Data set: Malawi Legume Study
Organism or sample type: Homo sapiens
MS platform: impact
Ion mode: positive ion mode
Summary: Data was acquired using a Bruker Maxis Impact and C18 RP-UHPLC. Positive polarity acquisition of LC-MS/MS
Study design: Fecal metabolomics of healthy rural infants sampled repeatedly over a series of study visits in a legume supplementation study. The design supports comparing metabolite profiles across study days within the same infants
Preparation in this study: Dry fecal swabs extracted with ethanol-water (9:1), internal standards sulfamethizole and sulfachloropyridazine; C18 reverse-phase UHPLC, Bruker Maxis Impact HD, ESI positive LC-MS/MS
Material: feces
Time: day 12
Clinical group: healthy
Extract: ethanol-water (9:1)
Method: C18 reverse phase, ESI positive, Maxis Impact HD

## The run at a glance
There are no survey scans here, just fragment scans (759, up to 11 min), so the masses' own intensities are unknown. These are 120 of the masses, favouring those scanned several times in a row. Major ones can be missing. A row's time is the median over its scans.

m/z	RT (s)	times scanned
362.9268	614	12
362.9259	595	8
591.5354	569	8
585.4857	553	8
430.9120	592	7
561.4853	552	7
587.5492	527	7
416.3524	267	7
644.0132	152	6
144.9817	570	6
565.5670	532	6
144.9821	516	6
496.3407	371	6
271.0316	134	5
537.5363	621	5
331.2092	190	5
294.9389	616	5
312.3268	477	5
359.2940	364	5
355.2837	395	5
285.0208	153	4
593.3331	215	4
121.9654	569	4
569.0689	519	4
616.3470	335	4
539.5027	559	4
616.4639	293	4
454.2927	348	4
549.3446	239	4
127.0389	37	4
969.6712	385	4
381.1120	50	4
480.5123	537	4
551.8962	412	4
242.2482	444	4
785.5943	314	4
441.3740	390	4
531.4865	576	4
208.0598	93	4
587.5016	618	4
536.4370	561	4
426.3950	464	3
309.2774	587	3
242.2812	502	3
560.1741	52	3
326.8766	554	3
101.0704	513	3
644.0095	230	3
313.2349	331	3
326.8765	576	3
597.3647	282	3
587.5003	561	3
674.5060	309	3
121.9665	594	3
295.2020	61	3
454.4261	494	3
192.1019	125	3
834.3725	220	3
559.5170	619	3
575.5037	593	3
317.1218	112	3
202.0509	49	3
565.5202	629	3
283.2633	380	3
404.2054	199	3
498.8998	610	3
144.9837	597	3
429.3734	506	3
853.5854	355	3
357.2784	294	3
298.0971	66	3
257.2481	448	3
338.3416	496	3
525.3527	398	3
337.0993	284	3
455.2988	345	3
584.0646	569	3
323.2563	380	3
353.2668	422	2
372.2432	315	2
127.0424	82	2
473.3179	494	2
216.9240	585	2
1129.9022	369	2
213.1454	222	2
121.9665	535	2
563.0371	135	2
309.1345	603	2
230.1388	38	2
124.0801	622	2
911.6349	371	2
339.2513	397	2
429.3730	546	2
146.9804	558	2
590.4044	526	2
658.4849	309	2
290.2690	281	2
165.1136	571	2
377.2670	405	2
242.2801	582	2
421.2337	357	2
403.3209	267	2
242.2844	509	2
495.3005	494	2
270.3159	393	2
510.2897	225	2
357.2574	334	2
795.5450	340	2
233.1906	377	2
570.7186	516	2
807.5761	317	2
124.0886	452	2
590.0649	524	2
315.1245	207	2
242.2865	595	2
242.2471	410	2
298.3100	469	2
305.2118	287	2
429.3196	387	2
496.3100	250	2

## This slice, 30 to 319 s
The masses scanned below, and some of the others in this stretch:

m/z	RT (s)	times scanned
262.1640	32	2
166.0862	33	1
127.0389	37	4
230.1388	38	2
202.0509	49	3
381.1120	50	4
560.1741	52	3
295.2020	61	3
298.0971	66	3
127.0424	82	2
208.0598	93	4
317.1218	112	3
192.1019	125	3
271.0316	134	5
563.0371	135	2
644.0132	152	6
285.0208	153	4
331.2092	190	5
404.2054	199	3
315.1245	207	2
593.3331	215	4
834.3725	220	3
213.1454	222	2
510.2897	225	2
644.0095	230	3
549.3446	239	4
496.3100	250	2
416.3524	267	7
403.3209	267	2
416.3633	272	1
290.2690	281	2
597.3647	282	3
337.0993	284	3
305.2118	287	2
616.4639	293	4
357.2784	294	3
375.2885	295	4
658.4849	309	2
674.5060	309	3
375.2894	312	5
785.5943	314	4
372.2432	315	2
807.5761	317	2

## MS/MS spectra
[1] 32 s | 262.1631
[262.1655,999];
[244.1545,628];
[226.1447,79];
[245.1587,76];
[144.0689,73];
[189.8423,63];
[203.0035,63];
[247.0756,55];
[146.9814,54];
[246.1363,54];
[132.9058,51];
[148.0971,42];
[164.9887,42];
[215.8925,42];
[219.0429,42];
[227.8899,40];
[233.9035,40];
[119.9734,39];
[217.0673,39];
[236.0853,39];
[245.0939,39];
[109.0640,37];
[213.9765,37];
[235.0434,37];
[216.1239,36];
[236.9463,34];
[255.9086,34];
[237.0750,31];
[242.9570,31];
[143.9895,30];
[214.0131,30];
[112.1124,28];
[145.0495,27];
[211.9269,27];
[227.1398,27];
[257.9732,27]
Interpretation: Likely formula C12H23NO5 ([M+H]+, ion C12H24NO5+). A better scan would help confirm this. (p = 0.84).
Chance of each structure for C12H23NO5 [M+H]+:
O=CC(NC1CCCCC1)C(O)C(O)C(O)CO (0.11)
something else (0.89)
Peak assignments:
262.1655 precursor
244.1545 C12H22NO4+ (loss of H2O)
226.1447 C12H20NO3+ (loss of 2 H2O)
216.1239 C10H18NO4+ (loss of C2H6O)
148.0971 C6H14NO3+
145.0495 C6H9O4+
112.1124 C7H14N+
109.0640 C7H9O+

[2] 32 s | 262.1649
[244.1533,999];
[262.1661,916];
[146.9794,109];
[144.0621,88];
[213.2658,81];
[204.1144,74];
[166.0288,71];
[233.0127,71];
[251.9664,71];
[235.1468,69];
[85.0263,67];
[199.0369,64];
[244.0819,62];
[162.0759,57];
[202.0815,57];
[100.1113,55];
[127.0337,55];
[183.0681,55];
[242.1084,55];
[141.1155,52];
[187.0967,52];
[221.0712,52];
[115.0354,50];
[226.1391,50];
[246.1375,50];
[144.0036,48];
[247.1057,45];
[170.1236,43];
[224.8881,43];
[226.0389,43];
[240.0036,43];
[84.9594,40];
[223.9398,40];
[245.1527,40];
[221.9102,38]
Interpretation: Likely formula C12H23NO5 ([M+H]+, ion C12H24NO5+). (p = 0.90).
Chance of each structure for C12H23NO5 [M+H]+:
O=CC(NC1CCCCC1)C(O)C(O)C(O)CO (0.14)
something else (0.86)
Peak assignments:
262.1661 precursor
244.1533 C12H22NO4+ (loss of H2O)
187.0967 C9H15O4+ (loss of C3H9NO)
162.0759 C6H12NO4+
100.1113 C6H14N+

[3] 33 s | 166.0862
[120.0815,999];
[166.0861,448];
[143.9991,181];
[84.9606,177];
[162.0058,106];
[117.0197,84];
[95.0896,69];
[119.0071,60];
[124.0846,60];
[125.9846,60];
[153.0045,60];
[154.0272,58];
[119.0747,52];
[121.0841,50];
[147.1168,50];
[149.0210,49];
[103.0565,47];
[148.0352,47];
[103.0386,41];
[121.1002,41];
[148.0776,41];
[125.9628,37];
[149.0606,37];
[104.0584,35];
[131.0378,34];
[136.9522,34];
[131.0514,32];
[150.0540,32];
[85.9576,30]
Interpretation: Likely formula C9H11NO2 ([M+H]+, ion C9H12NO2+). (p = 0.97).
Chance of each structure:
Phenylalanine, NC(Cc1ccccc1)C(=O)O as [M+H]+ (0.10)
Cinnamic acid, O=C(O)C=Cc1ccccc1 as [M+NH4]+ (0.04)
2,3,4,5-tetrahydro-1H-indole-2-carboxylic acid, O=C(O)C1CC2=C(C=CCC2)N1 as [M+H]+ (0.04)
something else (0.82)
Peak assignments:
166.0861 precursor
120.0815 C8H10N+ (loss of CH2O2)

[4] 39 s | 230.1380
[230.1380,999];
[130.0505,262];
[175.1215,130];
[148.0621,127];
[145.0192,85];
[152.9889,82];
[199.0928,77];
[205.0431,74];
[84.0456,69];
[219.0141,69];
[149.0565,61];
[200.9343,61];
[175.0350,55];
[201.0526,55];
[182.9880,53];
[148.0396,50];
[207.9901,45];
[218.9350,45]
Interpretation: Tentative composition C11H20NO4+.

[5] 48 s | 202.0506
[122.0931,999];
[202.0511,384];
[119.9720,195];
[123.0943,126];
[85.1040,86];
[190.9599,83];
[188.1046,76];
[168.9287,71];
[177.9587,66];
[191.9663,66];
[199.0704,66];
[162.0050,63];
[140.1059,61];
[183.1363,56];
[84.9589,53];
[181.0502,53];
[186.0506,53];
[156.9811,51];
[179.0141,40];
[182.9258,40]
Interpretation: Likely Cyclamate, O=S(=O)(O)NC1CCCCC1 (C6H13NO3S, [M+Na]+). A better scan would help confirm this. (p = 0.73).
Chance of each structure for C6H13NO3S [M+Na]+:
Cyclamate, O=S(=O)(O)NC1CCCCC1 (0.73)
something else (0.27)
Peak assignments:
202.0511 precursor
122.0931 C6H13NNa+ (loss of SO3)

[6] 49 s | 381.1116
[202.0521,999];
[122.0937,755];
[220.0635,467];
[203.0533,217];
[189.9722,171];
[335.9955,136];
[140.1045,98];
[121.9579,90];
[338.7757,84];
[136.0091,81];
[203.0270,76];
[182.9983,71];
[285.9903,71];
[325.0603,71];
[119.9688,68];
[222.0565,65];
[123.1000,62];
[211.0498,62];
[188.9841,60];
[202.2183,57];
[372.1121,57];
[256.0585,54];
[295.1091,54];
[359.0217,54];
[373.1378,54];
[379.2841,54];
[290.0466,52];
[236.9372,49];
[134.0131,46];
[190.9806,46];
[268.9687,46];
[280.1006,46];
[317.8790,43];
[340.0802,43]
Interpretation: Appears at about the same time as scan 5, and the two masses fit one molecule, C6H13NO3S, as [M+Na]+ there and [2M+Na]+ here. That would make the ion C12H26N2NaO6S2+.
Peak assignments:
220.0635 C8H14NO4S+
140.1045 C6H15NNaO+
122.0937 C6H13NNa+

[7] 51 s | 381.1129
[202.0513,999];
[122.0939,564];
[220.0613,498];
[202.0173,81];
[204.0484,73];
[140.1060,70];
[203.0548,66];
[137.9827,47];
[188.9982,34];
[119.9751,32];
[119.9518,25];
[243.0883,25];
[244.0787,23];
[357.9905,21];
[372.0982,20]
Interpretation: Elutes with scan 5, and the two masses fit one molecule, C6H13NO3S, as [M+Na]+ there and [2M+Na]+ here. So this ion is probably C12H26N2NaO6S2+.
Peak assignments:
220.0613 C6H15NNaO4S+
202.0173 C7H8NO4S+
122.0939 C6H13NNa+

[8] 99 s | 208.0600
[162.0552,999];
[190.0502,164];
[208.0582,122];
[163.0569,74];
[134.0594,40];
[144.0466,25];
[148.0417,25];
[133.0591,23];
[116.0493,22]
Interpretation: Likely formula C10H9NO4 ([M+H]+, ion C10H10NO4+). (p = 0.97).
Chance of each structure for C10H9NO4 [M+H]+:
2-(6-hydroxy-2-oxo-1,3-dihydroindol-3-yl)acetic acid, O=C(O)CC1C(=O)Nc2cc(O)ccc21 (0.08)
2-(7-hydroxy-2-oxo-1,3-dihydroindol-3-yl)acetic acid, O=C(O)CC1C(=O)Nc2c(O)cccc21 (0.07)
2-(5-hydroxy-2-oxo-1,3-dihydroindol-3-yl)acetic acid, O=C(O)CC1C(=O)Nc2ccc(O)cc21 (in silico) (0.05)
something else (0.80)
Peak assignments:
208.0582 precursor
190.0502 C10H8NO3+ (loss of H2O)
162.0552 C9H8NO2+ (loss of CH2O2)

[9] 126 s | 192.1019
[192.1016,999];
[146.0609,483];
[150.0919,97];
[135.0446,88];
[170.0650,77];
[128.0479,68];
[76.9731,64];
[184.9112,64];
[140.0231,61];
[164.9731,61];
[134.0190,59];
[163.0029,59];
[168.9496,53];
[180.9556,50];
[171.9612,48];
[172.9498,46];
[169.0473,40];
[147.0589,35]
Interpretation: Composition C11H14NO2+; not identified further. (p = 0.94).
Peak assignments:
192.1016 precursor
150.0919 C9H12NO+ (loss of C2H2O)
146.0609 C9H8NO+ (loss of C2H6O)
135.0446 C8H7O2+ (loss of C3H7N)

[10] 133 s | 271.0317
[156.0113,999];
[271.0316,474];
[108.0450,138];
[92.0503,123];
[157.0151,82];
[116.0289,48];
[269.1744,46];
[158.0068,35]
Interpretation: C9H10N4O2S2, seen as [M+H]+. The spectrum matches sulfamethizole, c1(NS(=O)(=O)c2ccc(N)cc2)nnc(C)s1 (MSI level 2).
Peak assignments:
271.0316 precursor
156.0113 C6H6NO2S+ (piece *S(=O)(=O)c1ccc(N)cc1)
108.0450 C6H6NO+
92.0503 C6H6N+ (piece *c1ccc(N)cc1)

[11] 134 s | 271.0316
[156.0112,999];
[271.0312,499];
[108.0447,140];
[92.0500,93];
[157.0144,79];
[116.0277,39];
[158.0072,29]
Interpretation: Level 2: sulfamethizole | C9H10N4O2S2 | [M+H]+ | c1cc(S(=O)(=O)Nc2nnc(C)s2)ccc1N.
Peak assignments:
271.0312 precursor
156.0112 C6H6NO2S+ (piece *S(=O)(=O)c1ccc(N)cc1)
116.0277 C3H6N3S+
108.0447 C6H6NO+
92.0500 C6H6N+ (piece *c1ccc(N)cc1)

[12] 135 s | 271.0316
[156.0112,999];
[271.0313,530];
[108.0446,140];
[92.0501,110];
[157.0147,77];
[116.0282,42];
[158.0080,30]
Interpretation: Neutral formula C9H10N4O2S2 ([M+H]+); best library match sulfamethizole, SMILES Cc1nnc(NS(=O)(=O)c2ccc(N)cc2)s1.
Peak assignments:
271.0313 precursor
156.0112 C6H6NO2S+ (piece *S(=O)(=O)c1ccc(N)cc1)
116.0282 C3H6N3S+
108.0446 C6H6NO+
92.0501 C6H6N+ (piece *c1ccc(N)cc1)

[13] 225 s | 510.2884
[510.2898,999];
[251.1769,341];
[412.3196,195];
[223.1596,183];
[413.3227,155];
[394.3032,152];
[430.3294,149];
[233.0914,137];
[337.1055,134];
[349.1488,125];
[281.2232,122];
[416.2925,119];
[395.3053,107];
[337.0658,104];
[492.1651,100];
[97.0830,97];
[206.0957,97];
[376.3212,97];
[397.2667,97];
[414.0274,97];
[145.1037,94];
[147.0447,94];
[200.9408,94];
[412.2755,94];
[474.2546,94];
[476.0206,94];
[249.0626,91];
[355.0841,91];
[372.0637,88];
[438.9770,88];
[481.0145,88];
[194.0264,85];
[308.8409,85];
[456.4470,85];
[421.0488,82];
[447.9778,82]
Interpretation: Tentative composition C27H44NO6S+.

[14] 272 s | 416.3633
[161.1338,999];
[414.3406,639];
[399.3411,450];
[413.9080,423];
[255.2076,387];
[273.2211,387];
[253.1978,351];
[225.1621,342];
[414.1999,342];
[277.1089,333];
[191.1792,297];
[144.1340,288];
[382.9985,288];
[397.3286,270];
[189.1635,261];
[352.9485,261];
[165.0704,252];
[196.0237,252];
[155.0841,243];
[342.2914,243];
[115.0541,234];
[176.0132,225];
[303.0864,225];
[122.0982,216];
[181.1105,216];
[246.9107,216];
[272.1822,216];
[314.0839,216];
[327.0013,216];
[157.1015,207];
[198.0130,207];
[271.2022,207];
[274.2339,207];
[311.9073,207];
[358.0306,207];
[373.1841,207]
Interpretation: Low-mass fragments fit 161.1338 C12H17+, 157.1015 C12H13+, 115.0541 C9H7+.

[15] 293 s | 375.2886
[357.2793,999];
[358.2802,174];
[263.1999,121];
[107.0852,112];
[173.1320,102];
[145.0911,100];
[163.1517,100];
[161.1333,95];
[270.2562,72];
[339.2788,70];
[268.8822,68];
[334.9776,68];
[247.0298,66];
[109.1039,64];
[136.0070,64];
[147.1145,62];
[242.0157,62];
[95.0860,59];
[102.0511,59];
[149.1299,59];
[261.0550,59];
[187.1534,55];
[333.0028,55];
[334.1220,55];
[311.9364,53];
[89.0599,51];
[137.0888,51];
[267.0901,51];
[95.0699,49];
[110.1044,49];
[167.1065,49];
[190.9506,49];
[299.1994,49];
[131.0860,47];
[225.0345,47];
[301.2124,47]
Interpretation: Composition C24H39O3+; not identified further. (p = 0.98).
Peak assignments:
357.2793 C24H37O2+ (loss of H2O)
263.1999 C17H27O2+
173.1320 C13H17+
167.1065 C10H15O2+
161.1333 C12H17+
131.0860 C10H11+
107.0852 C8H11+
95.0860 C7H11+

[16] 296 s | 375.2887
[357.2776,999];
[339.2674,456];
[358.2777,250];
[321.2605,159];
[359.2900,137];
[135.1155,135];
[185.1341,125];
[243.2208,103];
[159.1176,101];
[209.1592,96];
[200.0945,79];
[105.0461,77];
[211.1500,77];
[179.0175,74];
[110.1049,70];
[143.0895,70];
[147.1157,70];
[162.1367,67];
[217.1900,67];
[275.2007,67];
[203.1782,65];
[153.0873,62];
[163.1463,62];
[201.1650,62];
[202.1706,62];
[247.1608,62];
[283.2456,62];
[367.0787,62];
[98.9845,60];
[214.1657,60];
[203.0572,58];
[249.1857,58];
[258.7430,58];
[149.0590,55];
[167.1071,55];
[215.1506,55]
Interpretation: Composition C24H39O3+; not identified further. (p = 0.99).
Peak assignments:
357.2776 C24H37O2+ (loss of H2O)
339.2674 C24H35O+ (loss of 2 H2O)
275.2007 C18H27O2+
249.1857 C16H25O2+
203.1782 C15H23+
201.1650 C15H21+
167.1071 C10H15O2+
159.1176 C12H15+
149.0590 C9H9O2+
147.1157 C11H15+

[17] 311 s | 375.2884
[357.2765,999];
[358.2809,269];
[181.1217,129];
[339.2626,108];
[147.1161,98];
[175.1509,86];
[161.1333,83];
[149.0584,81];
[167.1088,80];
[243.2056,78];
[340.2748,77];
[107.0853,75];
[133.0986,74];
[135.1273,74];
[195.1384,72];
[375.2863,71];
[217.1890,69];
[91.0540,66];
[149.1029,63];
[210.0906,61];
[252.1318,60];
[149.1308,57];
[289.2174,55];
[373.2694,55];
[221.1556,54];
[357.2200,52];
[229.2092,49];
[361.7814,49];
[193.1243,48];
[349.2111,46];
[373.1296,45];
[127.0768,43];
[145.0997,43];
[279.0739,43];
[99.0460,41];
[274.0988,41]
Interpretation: Composition C24H39O3+; not identified further. (p = 0.99). Class: Steroids and steroid derivatives.
Peak assignments:
375.2863 precursor
357.2765 C24H37O2+ (loss of H2O)
289.2174 C19H29O2+ (loss of C5H10O)
195.1384 C12H19O2+
181.1217 C11H17O2+
161.1333 C12H17+
147.1161 C11H15+
107.0853 C8H11+
91.0540 C7H7+

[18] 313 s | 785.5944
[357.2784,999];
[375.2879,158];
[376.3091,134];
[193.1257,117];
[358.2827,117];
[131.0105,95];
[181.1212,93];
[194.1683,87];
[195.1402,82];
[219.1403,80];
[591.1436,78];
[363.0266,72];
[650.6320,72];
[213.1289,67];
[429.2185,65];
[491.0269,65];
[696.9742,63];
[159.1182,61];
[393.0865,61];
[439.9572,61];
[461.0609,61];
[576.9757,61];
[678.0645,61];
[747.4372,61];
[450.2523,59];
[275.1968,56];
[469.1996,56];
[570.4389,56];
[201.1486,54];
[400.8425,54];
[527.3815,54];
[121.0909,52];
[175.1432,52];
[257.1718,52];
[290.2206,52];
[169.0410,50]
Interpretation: Composition C48H81O8+; not identified further. (p = 0.97).
Peak assignments:
375.2879 C24H39O3+
357.2784 C24H37O2+
213.1289 C15H17O+
201.1486 C11H21O3+
181.1212 C11H17O2+

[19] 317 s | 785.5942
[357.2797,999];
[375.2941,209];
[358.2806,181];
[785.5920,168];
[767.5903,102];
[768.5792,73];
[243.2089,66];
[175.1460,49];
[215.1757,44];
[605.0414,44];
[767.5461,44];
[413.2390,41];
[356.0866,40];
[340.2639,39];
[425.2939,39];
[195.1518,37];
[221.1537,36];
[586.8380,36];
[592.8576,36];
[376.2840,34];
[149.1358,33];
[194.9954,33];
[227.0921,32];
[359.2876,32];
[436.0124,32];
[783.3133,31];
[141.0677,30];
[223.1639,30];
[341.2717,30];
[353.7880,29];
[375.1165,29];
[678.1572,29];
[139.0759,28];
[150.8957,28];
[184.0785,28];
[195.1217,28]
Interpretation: Composition C48H81O8+; not identified further. (p = 0.99).
Peak assignments:
785.5920 precursor
357.2797 C24H37O2+

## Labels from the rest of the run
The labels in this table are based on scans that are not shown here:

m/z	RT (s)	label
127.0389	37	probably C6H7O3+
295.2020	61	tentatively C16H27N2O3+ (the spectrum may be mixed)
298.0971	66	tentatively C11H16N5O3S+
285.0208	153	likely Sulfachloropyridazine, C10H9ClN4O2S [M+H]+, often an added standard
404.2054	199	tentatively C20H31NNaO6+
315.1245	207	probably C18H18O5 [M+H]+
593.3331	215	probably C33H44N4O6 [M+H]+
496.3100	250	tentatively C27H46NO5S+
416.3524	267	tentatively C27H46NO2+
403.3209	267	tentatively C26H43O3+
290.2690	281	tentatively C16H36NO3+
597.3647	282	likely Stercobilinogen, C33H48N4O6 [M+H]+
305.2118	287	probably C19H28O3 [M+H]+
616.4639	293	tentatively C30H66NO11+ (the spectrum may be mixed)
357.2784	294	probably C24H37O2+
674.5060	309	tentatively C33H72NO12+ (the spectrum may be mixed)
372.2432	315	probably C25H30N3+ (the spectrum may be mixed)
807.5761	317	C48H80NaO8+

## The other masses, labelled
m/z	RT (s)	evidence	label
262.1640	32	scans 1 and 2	probably C12H23NO5 [M+H]+
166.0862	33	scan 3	probably C9H11NO2 [M+H]+
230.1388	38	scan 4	tentatively C11H20NO4+
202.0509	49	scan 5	likely Cyclamate, C6H13NO3S [M+Na]+
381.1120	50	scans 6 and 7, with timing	probably [2M+Na]+ of the molecule that gives 202.0509 (likely Cyclamate)
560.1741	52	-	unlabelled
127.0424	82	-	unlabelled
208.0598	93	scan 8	probably C10H9NO4 [M+H]+
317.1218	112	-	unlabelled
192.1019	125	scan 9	C11H14NO2+
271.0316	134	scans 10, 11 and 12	putatively sulfamethizole, C9H10N4O2S2 [M+H]+, often an added standard
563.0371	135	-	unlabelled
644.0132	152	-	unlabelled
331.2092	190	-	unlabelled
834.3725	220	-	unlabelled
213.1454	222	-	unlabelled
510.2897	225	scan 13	tentatively C27H44NO6S+
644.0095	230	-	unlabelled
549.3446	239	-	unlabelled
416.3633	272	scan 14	unlabelled
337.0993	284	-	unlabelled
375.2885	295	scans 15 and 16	C24H39O3+
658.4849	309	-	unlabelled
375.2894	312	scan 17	C24H39O3+
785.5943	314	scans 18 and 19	C48H81O8+

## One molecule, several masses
- At 49 s, 2 masses probably come from one molecule, likely Cyclamate (C6H13NO3S): 202.0509 [M+Na]+ and 381.1120 [2M+Na]+.